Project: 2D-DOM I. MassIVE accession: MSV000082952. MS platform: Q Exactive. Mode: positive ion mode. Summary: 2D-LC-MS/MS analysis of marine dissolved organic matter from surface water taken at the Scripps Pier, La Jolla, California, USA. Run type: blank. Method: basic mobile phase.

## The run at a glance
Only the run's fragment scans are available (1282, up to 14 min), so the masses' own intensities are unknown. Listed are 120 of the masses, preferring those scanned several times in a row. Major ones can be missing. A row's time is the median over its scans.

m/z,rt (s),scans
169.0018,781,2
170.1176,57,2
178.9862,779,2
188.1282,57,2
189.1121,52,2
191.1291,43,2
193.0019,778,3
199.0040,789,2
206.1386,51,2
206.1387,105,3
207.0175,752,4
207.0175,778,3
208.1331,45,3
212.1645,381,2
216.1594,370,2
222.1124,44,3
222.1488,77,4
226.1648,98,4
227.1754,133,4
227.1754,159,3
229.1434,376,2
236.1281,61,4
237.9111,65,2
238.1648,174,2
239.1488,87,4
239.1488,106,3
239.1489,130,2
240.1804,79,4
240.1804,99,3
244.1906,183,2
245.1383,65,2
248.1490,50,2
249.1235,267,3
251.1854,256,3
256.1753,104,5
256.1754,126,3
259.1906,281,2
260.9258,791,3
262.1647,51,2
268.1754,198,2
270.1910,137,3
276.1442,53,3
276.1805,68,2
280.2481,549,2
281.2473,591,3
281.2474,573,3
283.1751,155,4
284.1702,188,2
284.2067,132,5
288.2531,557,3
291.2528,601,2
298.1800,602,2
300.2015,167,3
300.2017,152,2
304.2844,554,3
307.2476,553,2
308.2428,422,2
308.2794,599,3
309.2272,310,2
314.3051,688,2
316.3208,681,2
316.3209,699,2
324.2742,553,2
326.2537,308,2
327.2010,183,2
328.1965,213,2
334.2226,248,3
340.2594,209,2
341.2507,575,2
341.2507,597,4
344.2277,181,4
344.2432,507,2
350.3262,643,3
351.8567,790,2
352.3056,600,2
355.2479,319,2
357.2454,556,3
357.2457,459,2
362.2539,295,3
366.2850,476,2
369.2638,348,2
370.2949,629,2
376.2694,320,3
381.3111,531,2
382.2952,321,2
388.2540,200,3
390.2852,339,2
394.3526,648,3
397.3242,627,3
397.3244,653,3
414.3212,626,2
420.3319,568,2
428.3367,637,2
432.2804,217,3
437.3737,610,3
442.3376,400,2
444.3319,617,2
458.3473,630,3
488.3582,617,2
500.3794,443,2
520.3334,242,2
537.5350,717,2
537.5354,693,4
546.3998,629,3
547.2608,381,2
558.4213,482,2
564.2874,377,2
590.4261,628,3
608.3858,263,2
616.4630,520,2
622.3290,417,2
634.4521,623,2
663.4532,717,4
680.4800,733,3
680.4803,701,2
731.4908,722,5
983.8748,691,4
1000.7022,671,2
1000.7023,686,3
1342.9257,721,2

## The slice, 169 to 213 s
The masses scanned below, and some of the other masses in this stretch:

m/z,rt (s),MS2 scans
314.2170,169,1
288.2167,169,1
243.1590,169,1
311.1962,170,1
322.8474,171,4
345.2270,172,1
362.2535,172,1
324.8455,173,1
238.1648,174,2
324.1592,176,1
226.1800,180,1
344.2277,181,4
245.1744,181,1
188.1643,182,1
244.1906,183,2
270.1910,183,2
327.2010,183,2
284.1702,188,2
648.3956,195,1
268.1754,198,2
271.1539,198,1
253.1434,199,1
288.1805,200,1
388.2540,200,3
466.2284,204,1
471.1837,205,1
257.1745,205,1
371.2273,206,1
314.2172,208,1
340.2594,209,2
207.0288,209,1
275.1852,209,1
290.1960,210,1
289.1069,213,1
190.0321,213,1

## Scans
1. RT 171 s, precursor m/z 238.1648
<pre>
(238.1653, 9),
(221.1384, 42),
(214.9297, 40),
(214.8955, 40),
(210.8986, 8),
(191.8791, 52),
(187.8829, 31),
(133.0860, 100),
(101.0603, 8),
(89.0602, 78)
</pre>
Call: The ion is C10H24NO5+. Estimated probability 0.95.

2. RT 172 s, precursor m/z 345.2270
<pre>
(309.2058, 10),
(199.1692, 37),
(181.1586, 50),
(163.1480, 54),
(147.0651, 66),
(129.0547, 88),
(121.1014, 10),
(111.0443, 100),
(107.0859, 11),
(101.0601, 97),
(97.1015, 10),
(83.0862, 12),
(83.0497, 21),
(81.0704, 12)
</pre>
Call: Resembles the [M+H]+ spectrum of 3-hydroxylauroyl glutamic acid (CCCCCCCCCC(O)CC(=O)NC(CCC(=O)O)C(=O)O, m/z 346.2224); the precursor differs by +CH -N. Ion C18H33O6+, neutral C18H32O6. Treat the relationship as a lead only.

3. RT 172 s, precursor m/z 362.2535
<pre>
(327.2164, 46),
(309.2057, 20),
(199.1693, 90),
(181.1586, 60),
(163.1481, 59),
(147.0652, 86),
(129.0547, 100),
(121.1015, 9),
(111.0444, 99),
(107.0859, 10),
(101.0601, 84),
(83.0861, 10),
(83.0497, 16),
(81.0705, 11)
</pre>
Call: Appears at about the same time as scan 2, and together they fit one molecule, C18H32O6, as [M+H]+ there and [M+NH4]+ here. So this ion is probably C18H36NO6+.
Chance of each structure for C18H32O6 [M+NH4]+:
  O=C(O)CCCCCCCCCCCOC(=O)CCCCC(=O)O (in silico), p=0.12
  none of these, p=0.88

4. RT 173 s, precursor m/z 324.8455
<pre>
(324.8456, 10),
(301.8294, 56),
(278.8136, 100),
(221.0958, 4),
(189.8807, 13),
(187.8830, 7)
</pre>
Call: Reads as inorganic or metal-containing ion. Estimated probability 0.80.

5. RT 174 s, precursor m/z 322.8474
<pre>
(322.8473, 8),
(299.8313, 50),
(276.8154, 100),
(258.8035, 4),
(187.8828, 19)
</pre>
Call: Reads as inorganic or metal-containing ion. Estimated probability 0.80.

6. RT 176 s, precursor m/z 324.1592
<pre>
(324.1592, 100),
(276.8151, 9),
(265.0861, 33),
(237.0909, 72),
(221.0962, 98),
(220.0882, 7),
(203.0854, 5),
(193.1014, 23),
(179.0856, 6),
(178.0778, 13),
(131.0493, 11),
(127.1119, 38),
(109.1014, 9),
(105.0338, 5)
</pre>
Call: Fragments: 265.0861 C17H13O3+, 237.0909 C16H13O2+, 221.0962 C16H13O+, 127.1119 C8H15O+. The ion is C20H22NO3+. Estimated probability 1.00.

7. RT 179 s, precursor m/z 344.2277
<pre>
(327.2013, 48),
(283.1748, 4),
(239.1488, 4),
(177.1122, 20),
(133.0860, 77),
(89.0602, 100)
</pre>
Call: Assigned ions: 327.2013 C14H31O8+, 239.1488 C10H23O6+, 177.1122 C8H17O4+, 133.0860 C6H13O3+, 89.0602 C4H9O2+. Best structure, with high confidence: heptaethylene glycol, OCCOCCOCCOCCOCCOCCOCCO (C14H30O8, [M+NH4]+). Estimated probability 0.96. Likely class: Organooxygen compounds.
Chance of each structure for C14H30O8 [M+NH4]+:
  heptaethylene glycol, OCCOCCOCCOCCOCCOCCOCCO, p=0.96
  none of these, p=0.04

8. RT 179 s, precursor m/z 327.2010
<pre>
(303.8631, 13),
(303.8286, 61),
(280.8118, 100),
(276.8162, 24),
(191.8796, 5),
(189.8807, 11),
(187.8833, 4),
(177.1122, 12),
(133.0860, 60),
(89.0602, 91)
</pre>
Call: Comes out with scan 7, and the two masses fit one molecule, C14H30O8, as [M+NH4]+ there and [M+H]+ here. The ion is then C14H31O8+.

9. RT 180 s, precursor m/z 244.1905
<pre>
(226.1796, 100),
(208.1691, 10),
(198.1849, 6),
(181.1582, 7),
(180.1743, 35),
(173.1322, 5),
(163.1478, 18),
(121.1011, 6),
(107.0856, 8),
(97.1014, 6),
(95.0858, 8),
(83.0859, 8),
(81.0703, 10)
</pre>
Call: Fragments: 180.1743 C12H22N+, 163.1478 C12H19+, 107.0856 C8H11+, 95.0858 C7H11+, 83.0859 C6H11+, 81.0703 C6H9+. Ion C13H26NO3+, likely [M+H]+ of C13H25NO3; structure open.

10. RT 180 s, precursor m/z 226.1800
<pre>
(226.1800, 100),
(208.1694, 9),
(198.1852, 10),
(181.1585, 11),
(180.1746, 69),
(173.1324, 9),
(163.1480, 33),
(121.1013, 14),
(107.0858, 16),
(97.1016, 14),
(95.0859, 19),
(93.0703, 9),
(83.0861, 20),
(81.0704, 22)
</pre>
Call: Appears at about the same time as scan 9, and the two masses fit one molecule, C13H25NO3, as [M+H]+ there and [M+H-H2O]+ here. So this ion is probably C13H24NO2+.

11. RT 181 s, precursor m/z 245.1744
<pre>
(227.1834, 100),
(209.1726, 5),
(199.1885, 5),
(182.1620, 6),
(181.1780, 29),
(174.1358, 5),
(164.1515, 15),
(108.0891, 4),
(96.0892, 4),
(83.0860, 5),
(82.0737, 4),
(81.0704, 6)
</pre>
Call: Fragment formulas: 83.0860 C6H11+, 81.0704 C6H9+. Ion formula probably C13H25O4+. Some main peaks are unassigned, so the spectrum may be mixed.

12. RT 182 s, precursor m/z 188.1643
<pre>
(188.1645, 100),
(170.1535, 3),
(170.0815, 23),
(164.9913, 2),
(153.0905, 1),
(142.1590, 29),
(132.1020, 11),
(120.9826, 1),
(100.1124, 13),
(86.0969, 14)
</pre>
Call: Assigned ions: 142.1590 C9H20N+, 132.1020 C6H14NO2+, 100.1124 C6H14N+, 86.0969 C5H12N+. Ion C10H22NO2+, likely [M+H]+ of C10H21NO2; structure open. Estimated probability 0.95. Likely class: Carboxylic acids and derivatives.
Chance of each structure for C10H21NO2 [M+H]+:
  2-(dibutylamino)acetic acid, CCCCN(CCCC)CC(=O)O, p=0.36
  none of these, p=0.64

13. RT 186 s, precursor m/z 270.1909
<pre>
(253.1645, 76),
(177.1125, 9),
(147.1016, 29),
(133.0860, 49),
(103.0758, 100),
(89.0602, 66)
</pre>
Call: Peaks explained: 253.1645 C11H25O6+, 103.0758 C5H11O2+. Best structure, with high confidence: 2,5,8,11,14-Pentaoxahexadecan-16-ol, COCCOCCOCCOCCOCCO (C11H24O6, [M+NH4]+). Estimated probability 0.95. Likely class: Organooxygen compounds.
Chance of each structure for C11H24O6 [M+NH4]+:
  2,5,8,11,14-Pentaoxahexadecan-16-ol, COCCOCCOCCOCCOCCO, p=0.95
  none of these, p=0.05

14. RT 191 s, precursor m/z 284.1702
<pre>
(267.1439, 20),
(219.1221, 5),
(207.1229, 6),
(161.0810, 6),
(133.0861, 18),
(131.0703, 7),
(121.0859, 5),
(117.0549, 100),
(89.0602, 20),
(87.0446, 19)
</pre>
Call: Fragment formulas: 267.1439 C11H23O7+, 133.0861 C6H13O3+, 131.0703 C6H11O3+, 117.0549 C5H9O3+, 89.0602 C4H9O2+, 87.0446 C4H7O2+. Tentatively COC(=O)COCCOCCOCCOCCO (C11H22O7, [M+NH4]+). Estimated probability 0.69. Likely class: Carboxylic acids and derivatives.
Chance of each structure for C11H22O7 [M+NH4]+:
  COC(=O)COCCOCCOCCOCCO, p=0.69
  none of these, p=0.31

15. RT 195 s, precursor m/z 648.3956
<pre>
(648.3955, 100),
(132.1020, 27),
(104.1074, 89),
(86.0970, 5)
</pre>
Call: Candidate ion formulas, none certain: C32H58NO12+, score 0.70. Low-mass fragments fit 132.1020 C6H14NO2+, 104.1074 C5H14NO+, 86.0970 C5H12N+. Possible markers: 104.1074 (choline).

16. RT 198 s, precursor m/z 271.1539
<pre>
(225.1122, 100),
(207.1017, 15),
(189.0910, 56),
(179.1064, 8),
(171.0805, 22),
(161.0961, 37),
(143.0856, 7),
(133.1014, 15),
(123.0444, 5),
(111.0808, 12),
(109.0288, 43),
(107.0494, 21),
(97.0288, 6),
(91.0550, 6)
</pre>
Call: Assigned product ions: 225.1122 C12H17O4+, 189.0910 C12H13O2+, 161.0961 C11H13O+, 109.0288 C6H5O2+. Ion C14H23O5+, likely [M+H]+ of C14H22O5; structure open. Estimated probability 0.97.

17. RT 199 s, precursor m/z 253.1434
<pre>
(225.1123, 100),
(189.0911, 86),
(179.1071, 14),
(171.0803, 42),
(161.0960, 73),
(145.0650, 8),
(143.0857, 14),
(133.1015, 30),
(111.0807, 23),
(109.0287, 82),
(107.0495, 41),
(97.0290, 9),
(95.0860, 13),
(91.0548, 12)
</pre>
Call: Appears at about the same time as scan 16, and the two masses fit one molecule, C14H22O5, as [M+H]+ there and [M+H-H2O]+ here. So this ion is probably C14H21O4+.
Chance of each structure for C14H20O4 [M+H]+:
  ethyl 7-(3,5-dioxocyclopenten-1-yl)heptanoate, CCOC(=O)CCCCCCC1=CC(=O)CC1=O, p=0.08
  CCOC(=O)CCCCCCC1C(=O)C=CC1=O (in silico), p=0.08
  none of these, p=0.84

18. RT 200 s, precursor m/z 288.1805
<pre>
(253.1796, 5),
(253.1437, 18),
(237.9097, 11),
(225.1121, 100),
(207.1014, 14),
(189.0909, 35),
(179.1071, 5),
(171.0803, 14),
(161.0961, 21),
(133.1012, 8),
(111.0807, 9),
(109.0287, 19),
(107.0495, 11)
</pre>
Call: Comes out with scan 16, and the two masses fit one molecule, C14H22O5, as [M+H]+ there and [M+NH4]+ here. That would make the ion C14H26NO5+.

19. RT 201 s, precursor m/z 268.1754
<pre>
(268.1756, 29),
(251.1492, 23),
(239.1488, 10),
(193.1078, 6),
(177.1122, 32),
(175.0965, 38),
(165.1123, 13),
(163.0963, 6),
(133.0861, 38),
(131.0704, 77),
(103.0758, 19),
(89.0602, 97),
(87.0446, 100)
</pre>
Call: Assigned ions: 131.0704 C6H11O3+, 89.0602 C4H9O2+, 87.0446 C4H7O2+. Ion C11H26NO6+, likely [M+NH4]+ of C11H22O6; structure open. Estimated probability 0.95.
Chance of each structure for C11H22O6 [M+NH4]+:
  COCCOCCOCCOCCOCC=O, p=0.22
  methyl 3-[2-[2-(2-methoxyethoxy)ethoxy]ethoxy]propanoate, COCCOCCOCCOCCC(=O)OC, p=0.14
  none of these, p=0.64

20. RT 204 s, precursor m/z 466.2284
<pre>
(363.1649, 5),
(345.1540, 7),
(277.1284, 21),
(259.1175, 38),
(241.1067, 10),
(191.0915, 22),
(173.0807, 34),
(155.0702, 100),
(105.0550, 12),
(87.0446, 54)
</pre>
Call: Assigned product ions: 277.1284 C12H21O7+, 259.1175 C12H19O6+, 191.0915 C8H15O5+, 173.0807 C8H13O4+, 155.0702 C8H11O3+, 87.0446 C4H7O2+. Likely CC(O)CC(=O)OC(C)CC(=O)OC(C)CC(=O)OC(C)CC(=O)OC(C)CC(=O)O (C20H32O11, [M+NH4]+). Estimated probability 0.74.
Chance of each structure for C20H32O11 [M+NH4]+:
  CC(O)CC(=O)OC(C)CC(=O)OC(C)CC(=O)OC(C)CC(=O)OC(C)CC(=O)O, p=0.74
  none of these, p=0.26

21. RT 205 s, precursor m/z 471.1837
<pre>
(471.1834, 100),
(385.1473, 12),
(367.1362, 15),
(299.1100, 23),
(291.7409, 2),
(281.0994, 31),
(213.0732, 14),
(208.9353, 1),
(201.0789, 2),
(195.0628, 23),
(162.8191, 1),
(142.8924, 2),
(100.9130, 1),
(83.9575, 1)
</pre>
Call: Elutes with scan 20, and together they fit one molecule, C20H32O11, as [M+NH4]+ there and [M+Na]+ here. Assigned product ions: 385.1473 C16H26NaO9+, 367.1362 C16H24NaO8+, 299.1100 C12H20NaO7+, 281.0994 C12H18NaO6+, 213.0732 C8H14NaO5+, 195.0628 C8H12NaO4+. Likely CC(O)CC(=O)OC(C)CC(=O)OC(C)CC(=O)OC(C)CC(=O)OC(C)CC(=O)O (C20H32O11, [M+Na]+). Estimated probability 0.78. Likely class: Carboxylic acids and derivatives.
Chance of each structure for C20H32O11 [M+Na]+:
  CC(O)CC(=O)OC(C)CC(=O)OC(C)CC(=O)OC(C)CC(=O)OC(C)CC(=O)O, p=0.78
  none of these, p=0.22

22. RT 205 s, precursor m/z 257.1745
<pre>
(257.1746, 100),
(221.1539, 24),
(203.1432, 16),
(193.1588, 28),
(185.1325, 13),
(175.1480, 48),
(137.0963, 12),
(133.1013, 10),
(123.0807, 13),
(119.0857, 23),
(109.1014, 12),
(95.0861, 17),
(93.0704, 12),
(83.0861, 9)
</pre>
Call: Assigned product ions: 221.1539 C14H21O2+, 193.1588 C13H21O+, 175.1480 C13H19+. Ion C14H25O4+, likely [M+H]+ of C14H24O4; structure open. Estimated probability 0.96. Likely class: Fatty Acyls.

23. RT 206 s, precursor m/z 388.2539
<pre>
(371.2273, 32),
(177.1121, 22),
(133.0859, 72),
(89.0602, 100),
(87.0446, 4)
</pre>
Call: Best structure, with high confidence: Octaethylene glycol, OCCOCCOCCOCCOCCOCCOCCOCCO (C16H34O9, [M+NH4]+). Estimated probability 0.91. Likely class: Organooxygen compounds.
Chance of each structure for C16H34O9 [M+NH4]+:
  Octaethylene glycol, OCCOCCOCCOCCOCCOCCOCCOCCO, p=0.91
  none of these, p=0.09

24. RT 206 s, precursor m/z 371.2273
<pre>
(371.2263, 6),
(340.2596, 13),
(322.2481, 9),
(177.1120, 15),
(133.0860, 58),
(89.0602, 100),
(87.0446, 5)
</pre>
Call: Best structure, with high confidence: Octaethylene glycol, OCCOCCOCCOCCOCCOCCOCCOCCO (C16H34O9, [M+H]+). Estimated probability 0.91. Likely class: Organooxygen compounds.
Chance of each structure for C16H34O9 [M+H]+:
  Octaethylene glycol, OCCOCCOCCOCCOCCOCCOCCOCCO, p=0.91
  none of these, p=0.09

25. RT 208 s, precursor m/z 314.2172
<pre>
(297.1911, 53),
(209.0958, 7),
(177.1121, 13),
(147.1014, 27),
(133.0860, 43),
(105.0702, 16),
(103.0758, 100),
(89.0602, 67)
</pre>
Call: Assigned product ions: 297.1911 C13H29O7+, 133.0860 C6H13O3+, 103.0758 C5H11O2+, 89.0602 C4H9O2+. Likely hexaethylene glycol monomethyl ether, COCCOCCOCCOCCOCCOCCO (C13H28O7, [M+NH4]+). Estimated probability 0.80. Likely class: Organooxygen compounds.
Chance of each structure for C13H28O7 [M+NH4]+:
  hexaethylene glycol monomethyl ether, COCCOCCOCCOCCOCCOCCO, p=0.80
  none of these, p=0.20

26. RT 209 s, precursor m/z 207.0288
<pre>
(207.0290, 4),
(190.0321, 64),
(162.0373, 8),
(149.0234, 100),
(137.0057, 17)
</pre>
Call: Ion formula probably C10H7O5+. Estimated probability 0.82.
Chance of each structure for C10H6O5 [M+H]+:
  3-(5-formylfuran-2-yl)furan-2-carboxylic acid, O=Cc1ccc(-c2ccoc2C(=O)O)o1, p=0.11
  Pisonin D, O=c1ccoc2cc3c(c(O)c12)OCO3, p=0.04
  O=C1OC(=CO)OC(=O)c2ccc1cc2, p=0.03
  none of these, p=0.82

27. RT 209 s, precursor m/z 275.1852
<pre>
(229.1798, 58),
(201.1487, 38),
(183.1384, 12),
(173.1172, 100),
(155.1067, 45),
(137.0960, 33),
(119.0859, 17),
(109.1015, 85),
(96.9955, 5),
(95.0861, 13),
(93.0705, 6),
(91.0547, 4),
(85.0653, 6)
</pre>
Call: Assigned product ions: 229.1798 C13H25O3+, 173.1172 C9H17O3+, 109.1015 C8H13+. Ion C14H27O5+, likely [M+H]+ of C14H26O5; structure open. Estimated probability 0.97. Likely class: Fatty Acyls.
Chance of each structure for C14H26O5 [M+H]+:
  diethyl 2-hydroxydecanedioate, CCOC(=O)CCCCCCCC(O)C(=O)OCC, p=0.21
  none of these, p=0.79

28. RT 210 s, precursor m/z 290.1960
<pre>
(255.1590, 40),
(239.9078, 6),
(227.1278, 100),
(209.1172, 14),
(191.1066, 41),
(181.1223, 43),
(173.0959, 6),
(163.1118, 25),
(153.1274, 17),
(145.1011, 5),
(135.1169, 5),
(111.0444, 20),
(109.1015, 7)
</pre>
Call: Assigned product ions: 227.1278 C12H19O4+, 191.1066 C12H15O2+, 181.1223 C11H17O2+. Level 3: related to the [M+NH4]+ ion of 4-Oxododecanedioic acid, O=C(O)CCCCCCCC(=O)CCC(=O)O, with +C2H4 (+28.0313 Da). So [M+NH4]+ of C14H24O5. The formula is firmer than the structure.

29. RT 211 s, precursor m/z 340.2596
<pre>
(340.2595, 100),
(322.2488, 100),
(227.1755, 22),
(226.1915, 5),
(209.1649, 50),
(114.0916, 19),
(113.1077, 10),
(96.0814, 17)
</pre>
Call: Fragment formulas: 322.2488 C18H32N3O2+, 227.1755 C12H23N2O2+, 209.1649 C12H21N2O+. Likely O=C1CCCCCNC(=O)CCCCCNC(=O)CCCCCN1 (C18H33N3O3, [M+H]+). Estimated probability 0.75. Likely class: Lactams.
Chance of each structure for C18H33N3O3 [M+H]+:
  O=C1CCCCCNC(=O)CCCCCNC(=O)CCCCCN1, p=0.75
  none of these, p=0.25

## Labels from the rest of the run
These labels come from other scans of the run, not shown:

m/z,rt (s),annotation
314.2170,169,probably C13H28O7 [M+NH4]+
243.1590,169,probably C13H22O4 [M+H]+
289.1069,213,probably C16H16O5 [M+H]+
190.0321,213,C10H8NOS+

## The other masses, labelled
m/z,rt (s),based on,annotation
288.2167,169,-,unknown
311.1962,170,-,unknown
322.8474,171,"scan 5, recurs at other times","probably an inorganic or metal-containing ion (perhaps background, or a peak's tail)"
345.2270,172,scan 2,probably C18H32O6 [M+H]+
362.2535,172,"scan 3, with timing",probably [M+NH4]+ of the molecule that gives 345.2270 (C18H32O6)
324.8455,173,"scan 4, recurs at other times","probably an inorganic or metal-containing ion (perhaps background, or a peak's tail)"
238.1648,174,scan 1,C10H24NO5+
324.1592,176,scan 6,C20H22NO3+
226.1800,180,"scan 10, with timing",probably [M+H-H2O]+ of the molecule that gives 244.1906 (C13H25NO3)
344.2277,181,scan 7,"heptaethylene glycol, C14H30O8 [M+NH4]+, usually a lab contaminant"
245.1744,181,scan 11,tentatively C13H25O4+ (the spectrum may be mixed)
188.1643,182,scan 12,probably C10H21NO2 [M+H]+
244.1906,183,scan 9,probably C13H25NO3 [M+H]+
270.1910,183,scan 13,"2,5,8,11,14-Pentaoxahexadecan-16-ol, C11H24O6 [M+NH4]+, usually a lab contaminant"
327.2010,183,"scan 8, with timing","probably [M+H]+ of the molecule that gives 344.2277 (heptaethylene glycol), usually a lab contaminant"
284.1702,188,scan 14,"tentatively COC(=O)COCCOCCOCCOCCO, C11H22O7 [M+NH4]+, usually a lab contaminant"
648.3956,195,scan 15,unknown
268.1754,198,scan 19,probably C11H22O6 [M+NH4]+
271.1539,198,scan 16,probably C14H22O5 [M+H]+
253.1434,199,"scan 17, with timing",probably [M+H-H2O]+ of the molecule that gives 271.1539 (C14H22O5)
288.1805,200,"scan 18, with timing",probably [M+NH4]+ of the molecule that gives 271.1539 (C14H22O5)
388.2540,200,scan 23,"Octaethylene glycol, C16H34O9 [M+NH4]+, usually a lab contaminant"
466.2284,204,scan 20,"likely CC(O)CC(=O)OC(C)CC(=O)OC(C)CC(=O)OC(C)CC(=O)OC(C)CC(=O)O, C20H32O11 [M+NH4]+"
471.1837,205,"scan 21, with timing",probably [M+Na]+ of the molecule that gives 466.2284 (C20H32O11)
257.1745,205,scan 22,probably C14H24O4 [M+H]+
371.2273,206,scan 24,"Octaethylene glycol, C16H34O9 [M+H]+, usually a lab contaminant"
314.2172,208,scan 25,"likely hexaethylene glycol monomethyl ether, C13H28O7 [M+NH4]+, usually a lab contaminant"
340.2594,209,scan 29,"likely O=C1CCCCCNC(=O)CCCCCNC(=O)CCCCCN1, C18H33N3O3 [M+H]+, usually a lab contaminant"
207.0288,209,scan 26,tentatively C10H7O5+
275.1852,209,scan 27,probably C14H26O5 [M+H]+
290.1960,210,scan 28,probably C14H24O5 [M+NH4]+

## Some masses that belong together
- At 172 s, 2 masses probably come from one molecule, C18H32O6: 345.2270 [M+H]+ and 362.2535 [M+NH4]+.
- At 181 s, 2 masses probably come from one molecule, heptaethylene glycol (C14H30O8), usually a lab contaminant: 344.2277 [M+NH4]+ and 327.2010 [M+H]+.
- At 183 s, 2 masses probably come from one molecule, C13H25NO3: 244.1906 [M+H]+ and 226.1800 [M+H-H2O]+.
- At 198 s, 3 masses probably come from one molecule, C14H22O5: 271.1539 [M+H]+, 288.1805 [M+NH4]+ and 253.1434 [M+H-H2O]+.
- At 204 s, 2 masses probably come from one molecule, likely CC(O)CC(=O)OC(C)CC(=O)OC(C)CC(=O)OC(C)CC(=O)OC(C)CC(=O)O (C20H32O11): 466.2284 [M+NH4]+ and 471.1837 [M+Na]+.